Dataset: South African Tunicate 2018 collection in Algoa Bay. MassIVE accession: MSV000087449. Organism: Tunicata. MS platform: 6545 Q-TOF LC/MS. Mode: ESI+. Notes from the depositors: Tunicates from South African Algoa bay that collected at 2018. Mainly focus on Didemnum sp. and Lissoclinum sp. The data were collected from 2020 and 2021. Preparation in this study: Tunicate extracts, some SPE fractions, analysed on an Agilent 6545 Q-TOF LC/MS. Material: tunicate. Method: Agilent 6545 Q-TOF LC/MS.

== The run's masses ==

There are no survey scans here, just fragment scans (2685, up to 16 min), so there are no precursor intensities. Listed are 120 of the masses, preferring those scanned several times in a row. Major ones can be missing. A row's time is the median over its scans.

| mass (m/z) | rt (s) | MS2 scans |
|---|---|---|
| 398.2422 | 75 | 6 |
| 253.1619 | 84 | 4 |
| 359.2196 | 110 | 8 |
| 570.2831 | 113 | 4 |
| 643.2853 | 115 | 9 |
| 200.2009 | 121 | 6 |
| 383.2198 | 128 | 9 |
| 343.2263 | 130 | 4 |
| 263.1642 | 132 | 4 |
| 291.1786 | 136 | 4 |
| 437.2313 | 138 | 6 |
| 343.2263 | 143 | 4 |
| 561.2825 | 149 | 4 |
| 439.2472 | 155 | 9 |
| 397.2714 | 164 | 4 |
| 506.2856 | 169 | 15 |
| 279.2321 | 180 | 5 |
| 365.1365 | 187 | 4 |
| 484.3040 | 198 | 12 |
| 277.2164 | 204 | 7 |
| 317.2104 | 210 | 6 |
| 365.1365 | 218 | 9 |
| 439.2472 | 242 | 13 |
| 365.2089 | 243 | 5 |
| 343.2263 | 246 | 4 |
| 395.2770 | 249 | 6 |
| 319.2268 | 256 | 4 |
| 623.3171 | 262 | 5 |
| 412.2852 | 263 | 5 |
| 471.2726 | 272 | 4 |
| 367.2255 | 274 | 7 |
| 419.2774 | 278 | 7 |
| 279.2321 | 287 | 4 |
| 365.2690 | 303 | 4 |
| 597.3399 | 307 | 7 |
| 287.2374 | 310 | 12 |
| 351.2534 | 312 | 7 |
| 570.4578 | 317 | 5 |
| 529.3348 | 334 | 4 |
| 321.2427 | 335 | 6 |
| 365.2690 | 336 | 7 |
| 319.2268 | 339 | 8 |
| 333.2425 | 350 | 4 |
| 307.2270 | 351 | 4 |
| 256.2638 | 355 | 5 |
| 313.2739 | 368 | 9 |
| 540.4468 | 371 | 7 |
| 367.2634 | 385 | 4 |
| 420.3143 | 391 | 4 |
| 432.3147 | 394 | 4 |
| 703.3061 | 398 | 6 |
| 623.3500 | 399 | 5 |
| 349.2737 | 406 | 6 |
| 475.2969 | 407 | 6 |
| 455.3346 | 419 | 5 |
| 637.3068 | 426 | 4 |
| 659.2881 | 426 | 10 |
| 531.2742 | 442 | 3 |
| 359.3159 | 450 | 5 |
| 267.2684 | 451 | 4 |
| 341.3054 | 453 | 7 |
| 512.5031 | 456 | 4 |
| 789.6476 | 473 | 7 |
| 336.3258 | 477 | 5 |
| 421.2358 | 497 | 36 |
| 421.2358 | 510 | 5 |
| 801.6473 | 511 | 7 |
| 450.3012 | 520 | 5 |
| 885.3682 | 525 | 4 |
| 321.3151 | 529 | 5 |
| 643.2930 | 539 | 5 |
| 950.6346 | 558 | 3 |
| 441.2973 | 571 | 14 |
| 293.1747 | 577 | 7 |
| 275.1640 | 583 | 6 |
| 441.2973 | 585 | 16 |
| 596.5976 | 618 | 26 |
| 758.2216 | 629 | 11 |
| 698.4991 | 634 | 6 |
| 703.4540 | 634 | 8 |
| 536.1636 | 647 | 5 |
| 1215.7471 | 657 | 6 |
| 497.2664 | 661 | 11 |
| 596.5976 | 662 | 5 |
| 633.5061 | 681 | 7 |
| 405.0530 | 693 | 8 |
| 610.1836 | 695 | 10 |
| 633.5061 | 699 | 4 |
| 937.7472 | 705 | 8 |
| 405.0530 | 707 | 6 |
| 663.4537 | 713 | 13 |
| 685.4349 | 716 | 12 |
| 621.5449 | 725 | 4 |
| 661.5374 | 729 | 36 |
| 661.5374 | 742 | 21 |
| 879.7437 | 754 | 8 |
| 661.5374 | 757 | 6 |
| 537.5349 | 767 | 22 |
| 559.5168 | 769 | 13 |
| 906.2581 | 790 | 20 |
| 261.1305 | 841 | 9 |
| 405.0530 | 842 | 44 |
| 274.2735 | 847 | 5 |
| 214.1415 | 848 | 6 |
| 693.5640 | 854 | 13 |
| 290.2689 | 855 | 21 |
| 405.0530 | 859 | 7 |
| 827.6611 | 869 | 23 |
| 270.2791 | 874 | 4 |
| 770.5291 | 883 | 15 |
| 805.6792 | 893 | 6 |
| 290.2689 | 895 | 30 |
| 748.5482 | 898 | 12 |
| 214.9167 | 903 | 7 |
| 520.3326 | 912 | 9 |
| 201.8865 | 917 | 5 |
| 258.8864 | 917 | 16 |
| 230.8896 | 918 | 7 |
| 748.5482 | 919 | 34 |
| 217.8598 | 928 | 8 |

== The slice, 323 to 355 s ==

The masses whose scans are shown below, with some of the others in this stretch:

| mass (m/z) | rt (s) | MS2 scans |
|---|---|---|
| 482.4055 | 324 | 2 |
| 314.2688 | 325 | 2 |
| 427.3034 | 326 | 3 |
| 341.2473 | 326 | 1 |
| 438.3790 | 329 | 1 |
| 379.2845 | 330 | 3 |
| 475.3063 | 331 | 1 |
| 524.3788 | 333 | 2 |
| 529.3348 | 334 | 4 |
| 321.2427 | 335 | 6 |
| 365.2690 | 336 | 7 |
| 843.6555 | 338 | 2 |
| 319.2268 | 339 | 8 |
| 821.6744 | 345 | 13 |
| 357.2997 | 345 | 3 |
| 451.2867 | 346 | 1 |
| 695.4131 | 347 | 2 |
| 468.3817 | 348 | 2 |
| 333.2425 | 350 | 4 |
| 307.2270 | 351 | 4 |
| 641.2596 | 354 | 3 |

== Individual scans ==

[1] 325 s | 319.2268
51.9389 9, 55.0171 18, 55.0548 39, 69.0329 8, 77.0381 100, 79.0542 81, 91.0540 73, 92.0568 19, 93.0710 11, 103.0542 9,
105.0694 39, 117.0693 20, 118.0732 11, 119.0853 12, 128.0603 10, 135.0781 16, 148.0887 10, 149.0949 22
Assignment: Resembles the [M+H]+ spectrum of Dihydrotestosterone (CC12CCC3C(CCC4CC(=O)CCC43C)C1CCC2O, m/z 291.2319); the precursor differs by +CO. Likely C20H30O3, observed as [M+H]+. The formula is firmer than the structure.
Assigned peaks:
- 119.0853 C9H11+
- 117.0693 C9H9+
- 105.0694 C8H9+
- 103.0542 C8H7+
- 91.0540 C7H7+
- 79.0542 C6H7+
- 77.0381 C6H5+
- 55.0548 C4H7+
- 55.0171 C3H3O+

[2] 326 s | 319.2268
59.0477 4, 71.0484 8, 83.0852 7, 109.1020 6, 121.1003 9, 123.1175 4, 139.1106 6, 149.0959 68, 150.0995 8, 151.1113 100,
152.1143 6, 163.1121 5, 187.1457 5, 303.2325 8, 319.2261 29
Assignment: Composition C20H31O3+; not identified further.
Assigned peaks:
- 319.2261 C20H31O3+ (precursor)
- 163.1121 C11H15O+ (C9H16O2 lost)
- 151.1113 C10H15O+ (C10H16O2 lost)
- 149.0959 C10H13O+ (C10H18O2 lost)
- 123.1175 C9H15+ (C11H16O3 lost)
- 121.1003 C9H13+ (C11H18O3 lost)
- 109.1020 C8H13+
- 83.0852 C6H11+
- 71.0484 C4H7O+

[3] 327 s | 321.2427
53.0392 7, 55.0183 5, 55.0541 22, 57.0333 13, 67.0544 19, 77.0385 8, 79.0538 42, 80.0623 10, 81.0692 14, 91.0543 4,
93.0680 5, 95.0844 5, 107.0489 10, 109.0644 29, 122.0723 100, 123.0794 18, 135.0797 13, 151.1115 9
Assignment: C20H33O3+; most likely C20H32O3 as [M+H]+. No structure assigned.
Assigned peaks:
- 151.1115 C10H15O+ (C10H18O2 lost)
- 135.0797 C9H11O+ (C11H22O2 lost)
- 122.0723 C8H10O+•
- 109.0644 C7H9O+
- 107.0489 C7H7O+
- 91.0543 C7H7+
- 81.0692 C6H9+
- 79.0538 C6H7+
- 77.0385 C6H5+
- 67.0544 C5H7+
- 57.0333 C3H5O+
- 55.0541 C4H7+
- 55.0183 C3H3O+
- 53.0392 C4H5+

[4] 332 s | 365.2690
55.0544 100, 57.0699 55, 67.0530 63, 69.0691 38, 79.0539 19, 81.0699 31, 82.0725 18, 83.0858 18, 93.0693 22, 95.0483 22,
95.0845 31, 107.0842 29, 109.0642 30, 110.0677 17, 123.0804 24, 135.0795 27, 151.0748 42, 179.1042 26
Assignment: Composition C22H37O4+; not identified further.
Assigned peaks:
- 151.0748 C9H11O2+
- 135.0795 C9H11O+
- 123.0804 C8H11O+
- 109.0642 C7H9O+
- 95.0483 C6H7O+
- 93.0693 C7H9+
- 83.0858 C6H11+
- 81.0699 C6H9+
- 79.0539 C6H7+
- 69.0691 C5H9+
- 57.0699 C4H9+
- 55.0544 C4H7+

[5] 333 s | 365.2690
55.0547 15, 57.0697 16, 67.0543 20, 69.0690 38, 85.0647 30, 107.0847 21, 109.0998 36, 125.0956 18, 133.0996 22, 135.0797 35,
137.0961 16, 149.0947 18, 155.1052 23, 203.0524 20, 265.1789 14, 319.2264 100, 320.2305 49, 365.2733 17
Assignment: Composition C22H37O4+; not identified further.
Assigned peaks:
- 319.2264 C20H31O3+ (C2H6O lost)
- 265.1789 C16H25O3+ (C6H12O lost)
- 137.0961 C9H13O+
- 135.0797 C9H11O+
- 125.0956 C8H13O+
- 107.0847 C8H11+
- 85.0647 C5H9O+
- 69.0690 C5H9+
- 67.0543 C5H7+
- 57.0697 C4H9+
- 55.0547 C4H7+

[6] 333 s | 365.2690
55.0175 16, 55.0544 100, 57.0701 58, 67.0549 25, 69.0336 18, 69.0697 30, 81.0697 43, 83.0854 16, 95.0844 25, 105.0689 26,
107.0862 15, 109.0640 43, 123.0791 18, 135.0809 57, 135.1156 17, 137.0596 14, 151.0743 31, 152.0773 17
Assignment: C22H37O4+; most likely C22H36O4 as [M+H]+. No structure assigned.
Assigned peaks:
- 151.0743 C9H11O2+
- 137.0596 C8H9O2+
- 135.0809 C9H11O+
- 109.0640 C7H9O+
- 107.0862 C8H11+
- 105.0689 C8H9+
- 83.0854 C6H11+
- 81.0697 C6H9+
- 69.0697 C5H9+
- 69.0336 C4H5O+
- 67.0549 C5H7+
- 57.0701 C4H9+
- 55.0544 C4H7+
- 55.0175 C3H3O+

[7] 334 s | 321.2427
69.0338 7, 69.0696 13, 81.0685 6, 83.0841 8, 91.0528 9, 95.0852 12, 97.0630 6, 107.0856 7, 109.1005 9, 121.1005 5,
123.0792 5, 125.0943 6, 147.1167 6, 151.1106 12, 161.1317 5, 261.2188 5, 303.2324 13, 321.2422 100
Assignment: Composition C20H33O3+; not identified further.
Assigned peaks:
- 321.2422 C20H33O3+ (precursor)
- 303.2324 C20H31O2+ (H2O lost)
- 161.1317 C12H17+ (C8H16O3 lost)
- 147.1167 C11H15+ (C9H18O3 lost)
- 121.1005 C9H13+
- 109.1005 C8H13+
- 107.0856 C8H11+
- 95.0852 C7H11+
- 69.0696 C5H9+
- 69.0338 C4H5O+

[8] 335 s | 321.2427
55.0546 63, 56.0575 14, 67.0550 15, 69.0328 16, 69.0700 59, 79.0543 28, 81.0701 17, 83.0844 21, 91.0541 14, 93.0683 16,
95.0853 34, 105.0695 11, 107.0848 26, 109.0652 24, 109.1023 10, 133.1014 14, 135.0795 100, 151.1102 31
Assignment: C20H32O3, [M+H]+: 5-(1,2,4a,5-tetramethyl-7-oxo-3,4,8,8a-tetrahydro-2H-naphthalen-1-yl)-3-methylpentanoic acid or an isomer (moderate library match). CC1=CC(=O)CC2C1(C)CCC(C)C2(C)CCC(C)CC(=O)O.
Assigned peaks:
- 135.0795 C9H11O+ (C11H22O2 lost)
- 133.1014 C10H13+ (C10H20O3 lost)
- 109.0652 C7H9O+
- 107.0848 C8H11+
- 105.0695 C8H9+
- 95.0853 C7H11+
- 91.0541 C7H7+
- 81.0701 C6H9+
- 79.0543 C6H7+
- 69.0700 C5H9+
- 69.0328 C4H5O+
- 67.0550 C5H7+
- 55.0546 C4H7+

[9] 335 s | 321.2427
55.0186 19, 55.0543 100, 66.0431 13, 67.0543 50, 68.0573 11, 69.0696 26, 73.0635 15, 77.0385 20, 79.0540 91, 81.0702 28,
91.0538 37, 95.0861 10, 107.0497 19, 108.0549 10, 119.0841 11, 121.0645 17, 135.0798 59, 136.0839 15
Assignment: Composition C20H33O3+; not identified further.
Assigned peaks:
- 135.0798 C9H11O+ (C11H22O2 lost)
- 121.0645 C8H9O+
- 107.0497 C7H7O+
- 95.0861 C7H11+
- 91.0538 C7H7+
- 81.0702 C6H9+
- 79.0540 C6H7+
- 77.0385 C6H5+
- 69.0696 C5H9+
- 67.0543 C5H7+
- 55.0543 C4H7+
- 55.0186 C3H3O+

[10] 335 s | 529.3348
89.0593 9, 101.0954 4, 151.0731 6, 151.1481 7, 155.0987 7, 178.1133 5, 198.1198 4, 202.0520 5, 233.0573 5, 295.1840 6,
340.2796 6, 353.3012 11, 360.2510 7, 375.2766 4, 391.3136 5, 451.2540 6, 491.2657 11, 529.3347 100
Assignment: Mass differences fit C6H8O6 to 353.3012. Small ions: 151.1481 C11H19+, 89.0593 C4H9O2+.

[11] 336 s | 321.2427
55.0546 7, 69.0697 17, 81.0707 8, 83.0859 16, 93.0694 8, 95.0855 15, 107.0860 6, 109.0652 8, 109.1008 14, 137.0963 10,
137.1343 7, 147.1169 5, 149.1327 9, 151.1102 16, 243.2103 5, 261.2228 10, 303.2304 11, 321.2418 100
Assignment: Composition C20H33O3+; not identified further.
Assigned peaks:
- 321.2418 C20H33O3+ (precursor)
- 303.2304 C20H31O2+ (H2O lost)
- 243.2103 C18H27+ (C2H6O3 lost)
- 149.1327 C11H17+ (C9H16O3 lost)
- 147.1169 C11H15+ (C9H18O3 lost)
- 137.0963 C9H13O+ (C11H20O2 lost)
- 109.1008 C8H13+
- 109.0652 C7H9O+
- 107.0860 C8H11+
- 95.0855 C7H11+
- 93.0694 C7H9+
- 83.0859 C6H11+
- 81.0707 C6H9+
- 69.0697 C5H9+
- 55.0546 C4H7+

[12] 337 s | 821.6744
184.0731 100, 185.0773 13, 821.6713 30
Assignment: Composition C45H94N2O8P+; not identified further.
Assigned peaks:
- 821.6713 C45H94N2O8P+ (precursor)
- 184.0731 C5H15NO4P+

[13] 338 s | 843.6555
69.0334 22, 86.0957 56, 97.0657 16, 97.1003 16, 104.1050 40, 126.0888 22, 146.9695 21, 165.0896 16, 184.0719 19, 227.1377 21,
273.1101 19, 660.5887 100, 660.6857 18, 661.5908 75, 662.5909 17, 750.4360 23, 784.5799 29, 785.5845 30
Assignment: C45H93N2NaO8P+; most likely C45H93N2O8P as [M+Na]+. No structure assigned. Another ion of the same compound would help confirm this.
Assigned peaks:
- 784.5799 C42H84NNaO8P+ (C3H9N lost)
- 126.0888 C5H13NNaO+
- 97.1003 C7H13+
- 97.0657 C6H9O+
- 86.0957 C5H12N+
- 69.0334 C4H5O+

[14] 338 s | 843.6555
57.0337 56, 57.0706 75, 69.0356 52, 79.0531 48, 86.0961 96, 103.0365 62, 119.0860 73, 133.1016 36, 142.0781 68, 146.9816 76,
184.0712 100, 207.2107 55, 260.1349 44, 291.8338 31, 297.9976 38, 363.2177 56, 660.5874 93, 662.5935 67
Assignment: Composition C45H93N2NaO8P+; not identified further. Another ion of the same compound would help confirm this.
Assigned peaks:
- 207.2107 C15H27+
- 146.9816 C2H5NaO4P+
- 133.1016 C10H13+
- 119.0860 C9H11+
- 86.0961 C5H12N+
- 57.0706 C4H9+
- 57.0337 C3H5O+

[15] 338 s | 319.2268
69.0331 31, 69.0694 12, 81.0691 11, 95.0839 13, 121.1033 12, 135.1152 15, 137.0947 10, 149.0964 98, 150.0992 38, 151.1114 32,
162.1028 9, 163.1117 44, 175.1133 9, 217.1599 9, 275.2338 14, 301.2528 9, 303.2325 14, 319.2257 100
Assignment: Composition C20H31O3+; not identified further.
Assigned peaks:
- 319.2257 C20H31O3+ (precursor)
- 163.1117 C11H15O+ (C9H16O2 lost)
- 151.1114 C10H15O+ (C10H16O2 lost)
- 149.0964 C10H13O+ (C10H18O2 lost)
- 81.0691 C6H9+
- 69.0694 C5H9+
- 69.0331 C4H5O+

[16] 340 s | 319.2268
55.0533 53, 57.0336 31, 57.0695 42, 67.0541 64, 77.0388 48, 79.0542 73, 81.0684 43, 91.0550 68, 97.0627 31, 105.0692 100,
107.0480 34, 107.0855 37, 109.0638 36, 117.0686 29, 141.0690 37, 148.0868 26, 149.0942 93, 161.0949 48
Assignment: Composition C20H31O3+; not identified further.
Assigned peaks:
- 141.0690 C11H9+
- 109.0638 C7H9O+
- 107.0855 C8H11+
- 105.0692 C8H9+
- 91.0550 C7H7+
- 79.0542 C6H7+
- 77.0388 C6H5+
- 67.0541 C5H7+
- 57.0695 C4H9+
- 57.0336 C3H5O+
- 55.0533 C4H7+

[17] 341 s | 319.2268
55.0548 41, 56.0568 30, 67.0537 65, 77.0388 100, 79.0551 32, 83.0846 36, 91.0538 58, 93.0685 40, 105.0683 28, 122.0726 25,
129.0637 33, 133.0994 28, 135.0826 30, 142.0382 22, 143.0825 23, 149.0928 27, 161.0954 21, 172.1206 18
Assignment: Composition C20H31O3+; not identified further.
Assigned peaks:
- 161.0954 C11H13O+ (C9H18O2 lost)
- 122.0726 C8H10O+•
- 91.0538 C7H7+
- 83.0846 C6H11+
- 79.0551 C6H7+
- 77.0388 C6H5+
- 67.0537 C5H7+
- 55.0548 C4H7+

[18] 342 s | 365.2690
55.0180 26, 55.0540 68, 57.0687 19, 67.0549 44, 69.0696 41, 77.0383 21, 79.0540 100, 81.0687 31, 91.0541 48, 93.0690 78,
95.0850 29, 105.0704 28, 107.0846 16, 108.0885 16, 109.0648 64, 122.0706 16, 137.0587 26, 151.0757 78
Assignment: C22H37O4+; most likely C22H36O4 as [M+H]+. No structure assigned.
Assigned peaks:
- 151.0757 C9H11O2+
- 137.0587 C8H9O2+
- 109.0648 C7H9O+
- 107.0846 C8H11+
- 105.0704 C8H9+
- 95.0850 C7H11+
- 93.0690 C7H9+
- 91.0541 C7H7+
- 79.0540 C6H7+
- 77.0383 C6H5+
- 69.0696 C5H9+
- 67.0549 C5H7+
- 55.0540 C4H7+
- 55.0180 C3H3O+

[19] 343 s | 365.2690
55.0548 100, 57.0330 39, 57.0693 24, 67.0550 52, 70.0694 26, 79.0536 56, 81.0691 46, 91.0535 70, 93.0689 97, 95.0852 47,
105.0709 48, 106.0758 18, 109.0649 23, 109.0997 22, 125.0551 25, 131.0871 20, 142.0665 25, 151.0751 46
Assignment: Composition C22H37O4+; not identified further.
Assigned peaks:
- 151.0751 C9H11O2+
- 109.0649 C7H9O+
- 95.0852 C7H11+
- 93.0689 C7H9+
- 91.0535 C7H7+
- 81.0691 C6H9+
- 79.0536 C6H7+
- 67.0550 C5H7+
- 57.0693 C4H9+
- 57.0330 C3H5O+
- 55.0548 C4H7+
Ranked candidates for C22H38O5 [M+H-H2O]+:
- misoprostol, CCCCC(C)(O)CC=CC1C(O)CC(=O)C1CCCCCCC(=O)OC, p=0.14
- other, p=0.86

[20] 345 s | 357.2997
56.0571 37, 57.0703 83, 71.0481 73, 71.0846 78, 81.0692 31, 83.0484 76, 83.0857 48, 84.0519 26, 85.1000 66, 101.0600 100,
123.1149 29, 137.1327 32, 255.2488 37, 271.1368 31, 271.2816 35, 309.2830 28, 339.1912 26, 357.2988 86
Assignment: Composition C21H41O4+; not identified further.

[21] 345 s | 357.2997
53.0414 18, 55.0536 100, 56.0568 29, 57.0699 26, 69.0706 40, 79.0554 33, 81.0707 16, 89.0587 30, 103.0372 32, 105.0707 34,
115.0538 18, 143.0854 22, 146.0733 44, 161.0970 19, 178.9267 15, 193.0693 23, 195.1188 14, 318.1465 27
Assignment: Composition C21H41O4+; not identified further.
Assigned peaks:
- 161.0970 C11H13O+
- 143.0854 C11H11+
- 115.0538 C9H7+
- 105.0707 C8H9+
- 81.0707 C6H9+
- 69.0706 C5H9+
- 57.0699 C4H9+
- 55.0536 C4H7+

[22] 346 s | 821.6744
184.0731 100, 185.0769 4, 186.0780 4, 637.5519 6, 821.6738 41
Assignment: Composition C45H94N2O8P+; not identified further.
Assigned peaks:
- 821.6738 C45H94N2O8P+ (precursor)
- 637.5519 C36H78O6P+ (C9H16N2O2 lost)
- 184.0731 C5H15NO4P+

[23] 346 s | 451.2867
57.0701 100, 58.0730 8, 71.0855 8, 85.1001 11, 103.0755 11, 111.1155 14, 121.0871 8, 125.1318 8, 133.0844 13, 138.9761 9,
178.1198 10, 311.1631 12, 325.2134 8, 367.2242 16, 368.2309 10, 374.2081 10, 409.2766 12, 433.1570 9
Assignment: Mass differences fit C2H2O to 409.2766. Small ions: 125.1318 C9H17+, 103.0755 C5H11O2+, 71.0855 C5H11+, 57.0701 C4H9+.

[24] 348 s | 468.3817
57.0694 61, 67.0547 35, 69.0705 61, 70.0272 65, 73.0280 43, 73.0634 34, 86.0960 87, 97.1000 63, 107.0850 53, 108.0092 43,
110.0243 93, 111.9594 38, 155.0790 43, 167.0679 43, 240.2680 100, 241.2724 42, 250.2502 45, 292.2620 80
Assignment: Small ions: 110.0243 C5H4NO2+, 107.0850 C8H11+, 86.0960 C5H12N+, 73.0280 C3H5O2+, 69.0705 C5H9+, 67.0547 C5H7+, 57.0694 C4H9+.

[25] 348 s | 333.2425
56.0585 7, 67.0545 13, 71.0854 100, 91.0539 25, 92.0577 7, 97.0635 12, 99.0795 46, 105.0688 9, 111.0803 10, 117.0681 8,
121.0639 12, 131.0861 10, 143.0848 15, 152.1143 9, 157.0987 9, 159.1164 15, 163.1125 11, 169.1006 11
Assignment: Composition C21H33O3+; not identified further.
Assigned peaks:
- 169.1006 C13H13+
- 163.1125 C11H15O+ (C10H18O2 lost)
- 159.1164 C12H15+ (C9H18O3 lost)
- 143.0848 C11H11+ (C10H22O3 lost)
- 131.0861 C10H11+
- 121.0639 C8H9O+
- 111.0803 C7H11O+
- 105.0688 C8H9+
- 99.0795 C6H11O+
- 91.0539 C7H7+
- 71.0854 C5H11+
- 67.0545 C5H7+

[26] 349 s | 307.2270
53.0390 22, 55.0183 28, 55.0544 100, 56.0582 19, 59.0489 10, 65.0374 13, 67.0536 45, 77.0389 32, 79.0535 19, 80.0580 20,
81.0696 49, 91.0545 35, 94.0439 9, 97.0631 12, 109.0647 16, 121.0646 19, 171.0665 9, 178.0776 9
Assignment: C19H31O3+; most likely C19H30O3 as [M+H]+. No structure assigned.
Assigned peaks:
- 121.0646 C8H9O+ (C11H22O2 lost)
- 109.0647 C7H9O+ (C12H22O2 lost)
- 91.0545 C7H7+
- 81.0696 C6H9+
- 79.0535 C6H7+
- 77.0389 C6H5+
- 67.0536 C5H7+
- 59.0489 C3H7O+
- 55.0544 C4H7+
- 55.0183 C3H3O+
- 53.0390 C4H5+
Ranked candidates for C19H30O3 [M+H]+:
- Oxandrolone, CC12COC(=O)CC1CCC1C2CCC2(C)C1CCC2(C)O, p=0.06
- 9-(3-methyl-5-pentylfuran-2-yl)non-8-enoic acid, CCCCCc1cc(C)c(C=CCCCCCCC(=O)O)o1, p=0.06
- other, p=0.88

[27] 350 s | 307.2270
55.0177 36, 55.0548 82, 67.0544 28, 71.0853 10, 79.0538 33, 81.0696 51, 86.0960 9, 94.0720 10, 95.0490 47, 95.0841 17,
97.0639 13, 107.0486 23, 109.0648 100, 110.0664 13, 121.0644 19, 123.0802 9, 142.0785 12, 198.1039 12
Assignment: C19H31O3+; most likely C19H30O3 as [M+H]+. No structure assigned.
Assigned peaks:
- 142.0785 C11H10+•
- 123.0802 C8H11O+ (C11H20O2 lost)
- 121.0644 C8H9O+ (C11H22O2 lost)
- 109.0648 C7H9O+ (C12H22O2 lost)
- 107.0486 C7H7O+
- 97.0639 C6H9O+
- 95.0490 C6H7O+
- 81.0696 C6H9+
- 79.0538 C6H7+
- 71.0853 C5H11+
- 67.0544 C5H7+
- 55.0548 C4H7+
- 55.0177 C3H3O+
Ranked candidates for C19H30O3 [M+H]+:
- 9-(3-methyl-5-pentylfuran-2-yl)non-8-enoic acid, CCCCCc1cc(C)c(C=CCCCCCCC(=O)O)o1, p=0.12
- other, p=0.88

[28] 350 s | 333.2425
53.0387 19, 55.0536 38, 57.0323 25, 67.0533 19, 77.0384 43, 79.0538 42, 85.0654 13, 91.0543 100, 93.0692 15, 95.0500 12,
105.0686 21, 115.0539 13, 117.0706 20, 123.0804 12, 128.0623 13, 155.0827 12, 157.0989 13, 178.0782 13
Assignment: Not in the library, but it fragments like Dihydrotestosterone (CC12CCC3C(CCC4CC(=O)CCC43C)C1CCC2O) offset by +42.0106 = +C2H2O. That gives C21H32O3 ([M+H]+). The formula is firmer than the structure.
Assigned peaks:
- 128.0623 C10H8+•
- 123.0804 C8H11O+
- 117.0706 C9H9+
- 115.0539 C9H7+
- 95.0500 C6H7O+
- 93.0692 C7H9+
- 91.0543 C7H7+
- 79.0538 C6H7+
- 77.0384 C6H5+
- 67.0533 C5H7+
- 55.0536 C4H7+
- 53.0387 C4H5+

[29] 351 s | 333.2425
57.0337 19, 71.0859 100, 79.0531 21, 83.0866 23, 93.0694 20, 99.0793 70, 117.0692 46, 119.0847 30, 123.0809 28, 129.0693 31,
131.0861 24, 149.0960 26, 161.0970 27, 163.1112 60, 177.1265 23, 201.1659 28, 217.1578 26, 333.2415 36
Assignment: Composition C21H33O3+; not identified further.
Assigned peaks:
- 333.2415 C21H33O3+ (precursor)
- 217.1578 C15H21O+ (C6H12O2 lost)
- 177.1265 C12H17O+ (C9H16O2 lost)
- 163.1112 C11H15O+ (C10H18O2 lost)
- 149.0960 C10H13O+ (C11H20O2 lost)
- 131.0861 C10H11+
- 129.0693 C10H9+
- 123.0809 C8H11O+
- 119.0847 C9H11+
- 117.0692 C9H9+
- 93.0694 C7H9+
- 71.0859 C5H11+
- 57.0337 C3H5O+
Ranked candidates for C21H32O3 [M+H]+:
- C=C(C)C1CC2(C)C(=CC1=O)CCC(OC(=O)CC(C)CC)C2C, p=0.10
- other, p=0.90

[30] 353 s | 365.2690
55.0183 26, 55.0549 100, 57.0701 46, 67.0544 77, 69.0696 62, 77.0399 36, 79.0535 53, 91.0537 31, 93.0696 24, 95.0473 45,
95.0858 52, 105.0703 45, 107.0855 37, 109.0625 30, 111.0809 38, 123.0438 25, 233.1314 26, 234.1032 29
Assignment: Composition C22H37O4+; not identified further.
Assigned peaks:
- 123.0438 C7H7O2+
- 111.0809 C7H11O+
- 107.0855 C8H11+
- 105.0703 C8H9+
- 95.0858 C7H11+
- 93.0696 C7H9+
- 91.0537 C7H7+
- 79.0535 C6H7+
- 69.0696 C5H9+
- 67.0544 C5H7+
- 57.0701 C4H9+
- 55.0549 C4H7+
- 55.0183 C3H3O+

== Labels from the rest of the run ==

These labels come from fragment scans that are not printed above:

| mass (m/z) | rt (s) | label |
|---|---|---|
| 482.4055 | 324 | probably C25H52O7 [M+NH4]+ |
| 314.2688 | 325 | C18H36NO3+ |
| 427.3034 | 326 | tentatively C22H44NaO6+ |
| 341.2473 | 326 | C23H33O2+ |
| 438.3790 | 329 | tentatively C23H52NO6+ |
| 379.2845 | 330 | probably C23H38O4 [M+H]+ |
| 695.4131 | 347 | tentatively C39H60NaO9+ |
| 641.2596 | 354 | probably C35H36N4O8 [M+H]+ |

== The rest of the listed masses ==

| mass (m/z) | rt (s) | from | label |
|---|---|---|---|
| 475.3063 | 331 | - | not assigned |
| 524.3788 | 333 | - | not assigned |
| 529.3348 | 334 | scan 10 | not assigned |
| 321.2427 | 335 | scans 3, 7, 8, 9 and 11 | tentatively 5-(1,2,4a,5-tetramethyl-7-oxo-3,4,8,8a-tetrahydro-2H-naphthalen-1-yl)-3-methylpentanoic acid or an isomer, C20H32O3 [M+H]+ |
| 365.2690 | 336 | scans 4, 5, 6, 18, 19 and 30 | probably C22H36O4 [M+H]+ |
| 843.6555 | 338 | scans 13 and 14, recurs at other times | probably C45H93N2O8P [M+Na]+ (perhaps background, or a peak's tail) |
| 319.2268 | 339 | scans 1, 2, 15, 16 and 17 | probably C20H30O3 [M+H]+ |
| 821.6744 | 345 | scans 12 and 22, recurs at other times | C45H94N2O8P+ (perhaps background, or a peak's tail) |
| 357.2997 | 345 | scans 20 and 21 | probably C21H41O4+ |
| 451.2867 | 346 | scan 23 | not assigned |
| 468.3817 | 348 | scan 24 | not assigned |
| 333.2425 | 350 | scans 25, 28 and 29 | probably C21H32O3 [M+H]+ |
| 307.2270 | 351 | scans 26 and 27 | probably C19H30O3 [M+H]+ |